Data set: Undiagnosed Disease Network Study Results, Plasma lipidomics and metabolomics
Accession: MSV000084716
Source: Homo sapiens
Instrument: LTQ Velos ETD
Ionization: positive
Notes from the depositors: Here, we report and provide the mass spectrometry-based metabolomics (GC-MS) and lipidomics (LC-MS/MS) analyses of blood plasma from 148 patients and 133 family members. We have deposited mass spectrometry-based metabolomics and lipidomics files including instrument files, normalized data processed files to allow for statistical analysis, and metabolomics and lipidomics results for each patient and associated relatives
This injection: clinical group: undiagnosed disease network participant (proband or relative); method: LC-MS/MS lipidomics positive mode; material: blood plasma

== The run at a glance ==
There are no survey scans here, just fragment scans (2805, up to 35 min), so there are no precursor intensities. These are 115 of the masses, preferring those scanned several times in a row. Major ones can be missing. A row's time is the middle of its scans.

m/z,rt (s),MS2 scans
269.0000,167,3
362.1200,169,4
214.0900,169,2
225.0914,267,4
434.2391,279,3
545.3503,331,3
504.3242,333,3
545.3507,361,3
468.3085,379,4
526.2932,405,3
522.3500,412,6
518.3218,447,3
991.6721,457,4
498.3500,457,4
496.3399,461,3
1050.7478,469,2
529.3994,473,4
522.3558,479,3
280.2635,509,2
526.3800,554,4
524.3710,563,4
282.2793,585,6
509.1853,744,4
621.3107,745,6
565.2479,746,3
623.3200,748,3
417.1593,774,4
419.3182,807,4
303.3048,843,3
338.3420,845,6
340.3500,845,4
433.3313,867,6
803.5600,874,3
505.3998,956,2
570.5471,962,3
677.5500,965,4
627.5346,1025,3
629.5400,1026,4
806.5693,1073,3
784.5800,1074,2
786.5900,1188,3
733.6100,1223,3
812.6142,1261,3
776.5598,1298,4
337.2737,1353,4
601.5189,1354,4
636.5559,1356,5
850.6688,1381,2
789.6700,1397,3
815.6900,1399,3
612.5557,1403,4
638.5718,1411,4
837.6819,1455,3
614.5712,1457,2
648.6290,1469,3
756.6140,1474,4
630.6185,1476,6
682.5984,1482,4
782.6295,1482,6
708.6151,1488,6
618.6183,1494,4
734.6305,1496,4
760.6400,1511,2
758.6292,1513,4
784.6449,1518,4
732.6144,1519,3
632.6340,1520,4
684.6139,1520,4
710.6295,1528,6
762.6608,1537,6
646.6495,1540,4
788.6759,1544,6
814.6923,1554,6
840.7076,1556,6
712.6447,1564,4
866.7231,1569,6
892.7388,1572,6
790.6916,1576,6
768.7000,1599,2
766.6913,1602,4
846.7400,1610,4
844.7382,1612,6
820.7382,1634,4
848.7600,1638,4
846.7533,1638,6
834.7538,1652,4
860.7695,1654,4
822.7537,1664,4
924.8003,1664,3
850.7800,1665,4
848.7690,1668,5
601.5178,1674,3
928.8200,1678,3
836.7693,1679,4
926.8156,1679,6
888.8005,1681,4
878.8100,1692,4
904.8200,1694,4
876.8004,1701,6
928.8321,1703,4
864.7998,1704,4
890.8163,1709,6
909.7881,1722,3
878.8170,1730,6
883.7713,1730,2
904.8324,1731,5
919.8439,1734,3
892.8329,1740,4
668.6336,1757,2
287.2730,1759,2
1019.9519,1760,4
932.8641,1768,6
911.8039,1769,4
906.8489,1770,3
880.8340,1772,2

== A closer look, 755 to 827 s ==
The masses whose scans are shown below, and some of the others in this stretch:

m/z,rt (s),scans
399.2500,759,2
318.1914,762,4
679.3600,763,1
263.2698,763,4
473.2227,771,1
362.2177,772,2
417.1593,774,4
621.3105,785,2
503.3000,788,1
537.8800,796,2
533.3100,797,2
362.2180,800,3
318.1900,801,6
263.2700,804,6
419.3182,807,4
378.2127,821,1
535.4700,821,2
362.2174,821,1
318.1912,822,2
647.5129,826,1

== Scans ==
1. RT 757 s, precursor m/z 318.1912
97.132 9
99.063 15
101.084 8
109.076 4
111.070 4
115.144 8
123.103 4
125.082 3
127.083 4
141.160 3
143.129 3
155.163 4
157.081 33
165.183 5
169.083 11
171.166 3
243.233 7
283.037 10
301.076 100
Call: The ion is C15H28NO6+. A better scan would help confirm this. Much of the strong signal is not assigned to this ion.

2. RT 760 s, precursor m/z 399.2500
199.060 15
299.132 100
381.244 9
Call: The ion is C18H40O7P+. A better scan would help confirm this. Much of the strong signal is not assigned to this ion.

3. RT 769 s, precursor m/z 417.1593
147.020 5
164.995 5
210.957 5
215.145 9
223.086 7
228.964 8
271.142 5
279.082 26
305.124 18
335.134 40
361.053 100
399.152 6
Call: Tentative composition C19H31O6P2+. A better scan would help confirm this.

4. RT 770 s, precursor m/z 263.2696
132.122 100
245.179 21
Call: Tentative composition C14H35N2O2+. A better scan would help confirm this. Much of the strong signal is not assigned to this ion.

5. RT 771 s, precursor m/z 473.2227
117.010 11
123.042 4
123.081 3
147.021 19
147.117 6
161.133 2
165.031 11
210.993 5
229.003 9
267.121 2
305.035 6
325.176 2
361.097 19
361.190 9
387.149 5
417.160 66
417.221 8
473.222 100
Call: Precursor loses C4H8 to 417.160. Low-mass fragments fit 147.117 C11H15+. No confident formula. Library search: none.

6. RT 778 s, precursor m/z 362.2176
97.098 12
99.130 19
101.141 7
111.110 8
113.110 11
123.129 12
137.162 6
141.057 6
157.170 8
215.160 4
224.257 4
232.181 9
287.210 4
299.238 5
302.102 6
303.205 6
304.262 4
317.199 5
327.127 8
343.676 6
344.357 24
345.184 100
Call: The ion is C17H32NO7+. A better scan would help confirm this.

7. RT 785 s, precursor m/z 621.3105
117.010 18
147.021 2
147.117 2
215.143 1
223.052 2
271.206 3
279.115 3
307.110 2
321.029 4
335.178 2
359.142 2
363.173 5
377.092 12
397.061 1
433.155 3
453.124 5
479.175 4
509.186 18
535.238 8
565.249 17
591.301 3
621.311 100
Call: Ion C33H51O7P2+, likely [M+H]+ of C33H50O7P2; structure open. A better scan would help confirm this. Confidence 0.85.
Structure candidates for C33H50O7P2 [M+H]+, most likely first: CC(C)(C)c1ccc(OP2OCC3(CO2)COP(=O)(Oc2ccc(C(C)(C)C)cc2C(C)(C)C)OC3)c(C(C)(C)C)c1: 0.29; CC(C)(C)c1ccc(OP2(=O)OCC3(CO2)COP(=O)(c2ccc(C(C)(C)C)cc2C(C)(C)C)OC3)c(C(C)(C)C)c1 (in silico): 0.03; not listed: 0.68
Annotated peaks: m/z 621.311 C33H51O7P2+ precursor; m/z 591.301 C32H49O6P2+; m/z 565.249 C29H43O7P2+; m/z 535.238 C28H41O6P2+; m/z 509.186 C25H35O7P2+; m/z 479.175 C24H33O6P2+; m/z 453.124 C21H27O7P2+; m/z 433.155 C19H31O7P2+; m/z 397.061 C17H19O7P2+; m/z 377.092 C15H23O7P2+; m/z 363.173 C20H28O4P+; m/z 359.142 C20H24O4P+; m/z 335.178 C19H28O3P+; m/z 321.029 C11H15O7P2+; m/z 307.110 C16H20O4P+; m/z 279.115 C15H20O3P+; m/z 271.206 C19H27O+; m/z 223.052 C11H12O3P+; m/z 215.143 C15H19O+; m/z 147.117 C11H15+; m/z 147.021 C5H8O3P+

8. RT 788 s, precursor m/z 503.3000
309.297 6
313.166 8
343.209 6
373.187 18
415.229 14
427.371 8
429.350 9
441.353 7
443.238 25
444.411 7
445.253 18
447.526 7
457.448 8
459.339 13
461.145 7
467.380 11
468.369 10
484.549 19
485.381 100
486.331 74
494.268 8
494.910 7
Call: The ion is C29H43O7+. A better scan would help confirm this.

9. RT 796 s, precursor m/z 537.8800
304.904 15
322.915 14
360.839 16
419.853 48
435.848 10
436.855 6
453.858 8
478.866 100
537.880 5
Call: Likely inorganic or metal-containing ion. Confidence 0.80.

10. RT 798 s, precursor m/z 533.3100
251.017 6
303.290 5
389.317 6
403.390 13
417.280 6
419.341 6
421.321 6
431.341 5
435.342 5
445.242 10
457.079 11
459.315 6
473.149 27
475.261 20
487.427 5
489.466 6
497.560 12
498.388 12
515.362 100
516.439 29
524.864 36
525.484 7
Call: Tentative composition C28H46NaO8+. A better scan would help confirm this.

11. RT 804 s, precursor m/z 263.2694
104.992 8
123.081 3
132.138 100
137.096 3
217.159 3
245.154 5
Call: Tentative composition C14H35N2O2+. Confidence 0.74.
Annotated peaks: m/z 132.138 C7H18NO+

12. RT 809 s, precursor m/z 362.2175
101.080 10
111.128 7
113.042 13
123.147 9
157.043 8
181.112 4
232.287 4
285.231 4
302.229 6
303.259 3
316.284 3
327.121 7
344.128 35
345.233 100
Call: The ion is C17H32NO7+. A better scan would help confirm this.

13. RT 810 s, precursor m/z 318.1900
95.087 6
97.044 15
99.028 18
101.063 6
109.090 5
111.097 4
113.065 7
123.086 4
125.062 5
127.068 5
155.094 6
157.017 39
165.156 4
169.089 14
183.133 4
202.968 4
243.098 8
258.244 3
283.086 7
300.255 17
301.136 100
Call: The ion is C15H28NO6+. A better scan would help confirm this.

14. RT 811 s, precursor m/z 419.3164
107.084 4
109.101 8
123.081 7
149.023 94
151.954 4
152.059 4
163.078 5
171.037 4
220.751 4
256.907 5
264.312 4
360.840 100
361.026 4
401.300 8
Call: The ion is C26H43O4+. A better scan would help confirm this.

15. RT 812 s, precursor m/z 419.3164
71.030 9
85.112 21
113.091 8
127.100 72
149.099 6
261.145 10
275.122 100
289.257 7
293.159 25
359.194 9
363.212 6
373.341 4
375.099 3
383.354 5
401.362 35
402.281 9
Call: Tentative composition C26H43O4+. A better scan would help confirm this. Much of the strong signal is not assigned to this ion.

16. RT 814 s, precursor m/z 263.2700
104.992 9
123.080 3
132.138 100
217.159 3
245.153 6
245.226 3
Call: Tentative composition C14H35N2O2+. Confidence 0.74.
Annotated peaks: m/z 132.138 C7H18NO+

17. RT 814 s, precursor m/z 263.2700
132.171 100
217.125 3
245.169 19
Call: Tentative composition C14H35N2O2+. A better scan would help confirm this. Much of the strong signal is not assigned to this ion.

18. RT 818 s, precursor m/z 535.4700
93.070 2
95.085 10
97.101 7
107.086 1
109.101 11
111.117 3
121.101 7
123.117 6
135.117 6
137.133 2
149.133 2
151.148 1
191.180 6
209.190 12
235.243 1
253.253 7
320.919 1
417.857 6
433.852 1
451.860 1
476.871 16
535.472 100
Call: The ion is C34H63O4+. Confidence 0.95.
Annotated peaks: m/z 535.472 C34H63O4+ precursor; m/z 253.253 C17H33O+; m/z 235.243 C17H31+; m/z 209.190 C14H25O+; m/z 191.180 C14H23+; m/z 151.148 C11H19+; m/z 149.133 C11H17+; m/z 137.133 C10H17+; m/z 135.117 C10H15+; m/z 123.117 C9H15+; m/z 121.101 C9H13+; m/z 111.117 C8H15+; m/z 109.101 C8H13+; m/z 107.086 C8H11+; m/z 97.101 C7H13+; m/z 95.085 C7H11+; m/z 93.070 C7H9+

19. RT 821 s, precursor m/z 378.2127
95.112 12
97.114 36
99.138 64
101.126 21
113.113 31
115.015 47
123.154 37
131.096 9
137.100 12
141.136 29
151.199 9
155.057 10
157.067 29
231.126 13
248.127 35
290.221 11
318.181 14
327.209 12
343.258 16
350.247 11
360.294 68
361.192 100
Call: Tentative composition C17H32NO8+. A better scan would help confirm this.

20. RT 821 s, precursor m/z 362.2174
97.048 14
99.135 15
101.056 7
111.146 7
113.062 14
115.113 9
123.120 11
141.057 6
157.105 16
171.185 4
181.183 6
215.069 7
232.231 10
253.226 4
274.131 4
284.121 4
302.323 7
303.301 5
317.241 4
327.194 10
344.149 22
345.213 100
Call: The ion is C17H32NO7+. A better scan would help confirm this.

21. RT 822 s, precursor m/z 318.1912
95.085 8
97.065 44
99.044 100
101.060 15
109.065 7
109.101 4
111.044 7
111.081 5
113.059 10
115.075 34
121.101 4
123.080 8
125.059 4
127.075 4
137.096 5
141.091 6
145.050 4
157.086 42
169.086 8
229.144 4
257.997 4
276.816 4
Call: Ion C15H28NO6+, likely [M+NH4]+ of C15H24O6; structure open. Confidence 0.88.
Structure candidates for C15H24O6 [M+NH4]+, most likely first: CC=COC1C(C2COC(C)(C)O2)OC2OC(C)(C)OC21: 0.11; not listed: 0.89
Annotated peaks: m/z 169.086 C9H13O3+; m/z 157.086 C8H13O3+; m/z 141.091 C8H13O2+; m/z 137.096 C9H13O+; m/z 125.059 C7H9O2+; m/z 123.080 C8H11O+; m/z 115.075 C6H11O2+; m/z 113.059 C6H9O2+; m/z 111.081 C7H11O+; m/z 111.044 C6H7O2+; m/z 109.065 C7H9O+; m/z 101.060 C5H9O2+; m/z 99.044 C5H7O2+; m/z 97.065 C6H9O+; m/z 95.085 C7H11+

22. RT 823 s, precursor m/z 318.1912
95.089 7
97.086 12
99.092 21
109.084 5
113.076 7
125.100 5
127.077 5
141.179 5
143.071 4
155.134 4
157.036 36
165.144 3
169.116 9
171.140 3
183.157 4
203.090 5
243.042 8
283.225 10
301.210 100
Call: The ion is C15H28NO6+. A better scan would help confirm this. Much of the strong signal is not assigned to this ion.

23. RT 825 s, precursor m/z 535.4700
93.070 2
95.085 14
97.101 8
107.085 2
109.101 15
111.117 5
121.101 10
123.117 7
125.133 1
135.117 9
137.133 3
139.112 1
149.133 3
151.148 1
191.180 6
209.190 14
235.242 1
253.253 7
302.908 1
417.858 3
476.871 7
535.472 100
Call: Tentative composition C34H63O4+.
Annotated peaks: m/z 535.472 C34H63O4+ precursor; m/z 253.253 C17H33O+; m/z 235.242 C17H31+; m/z 209.190 C14H25O+; m/z 191.180 C14H23+; m/z 151.148 C11H19+; m/z 149.133 C11H17+; m/z 139.112 C9H15O+; m/z 137.133 C10H17+; m/z 135.117 C10H15+; m/z 125.133 C9H17+; m/z 123.117 C9H15+; m/z 121.101 C9H13+; m/z 111.117 C8H15+; m/z 109.101 C8H13+; m/z 107.085 C8H11+; m/z 97.101 C7H13+; m/z 95.085 C7H11+; m/z 93.070 C7H9+

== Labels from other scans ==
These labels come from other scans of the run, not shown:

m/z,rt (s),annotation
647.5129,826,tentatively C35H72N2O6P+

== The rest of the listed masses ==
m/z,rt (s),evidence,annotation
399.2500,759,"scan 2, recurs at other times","probably C18H40O7P+ (the spectrum may be mixed) (perhaps background, or a peak's tail)"
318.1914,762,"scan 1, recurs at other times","probably C15H28NO6+ (the spectrum may be mixed) (perhaps background, or a peak's tail)"
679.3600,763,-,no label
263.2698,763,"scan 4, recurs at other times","tentatively C14H35N2O2+ (the spectrum may be mixed) (perhaps background, or a peak's tail)"
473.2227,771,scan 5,no label
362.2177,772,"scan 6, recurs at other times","probably C17H32NO7+ (perhaps background, or a peak's tail)"
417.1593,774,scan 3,tentatively C19H31O6P2+
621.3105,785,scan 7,probably C33H50O7P2 [M+H]+
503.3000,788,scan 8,probably C29H43O7+
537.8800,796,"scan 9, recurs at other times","probably an inorganic or metal-containing ion (perhaps background, or a peak's tail)"
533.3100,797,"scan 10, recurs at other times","tentatively C28H46NaO8+ (perhaps background, or a peak's tail)"
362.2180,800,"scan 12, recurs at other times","probably C17H32NO7+ (perhaps background, or a peak's tail)"
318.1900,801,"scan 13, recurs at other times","probably C15H28NO6+ (perhaps background, or a peak's tail)"
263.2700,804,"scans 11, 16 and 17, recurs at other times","tentatively C14H35N2O2+ (perhaps background, or a peak's tail)"
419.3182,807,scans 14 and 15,probably C26H43O4+
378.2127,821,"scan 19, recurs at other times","tentatively C17H32NO8+ (perhaps background, or a peak's tail)"
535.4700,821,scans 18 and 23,C34H63O4+
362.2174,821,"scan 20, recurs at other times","probably C17H32NO7+ (perhaps background, or a peak's tail)"
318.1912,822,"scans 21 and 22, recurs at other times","probably C15H24O6 [M+NH4]+ (perhaps background, or a peak's tail)"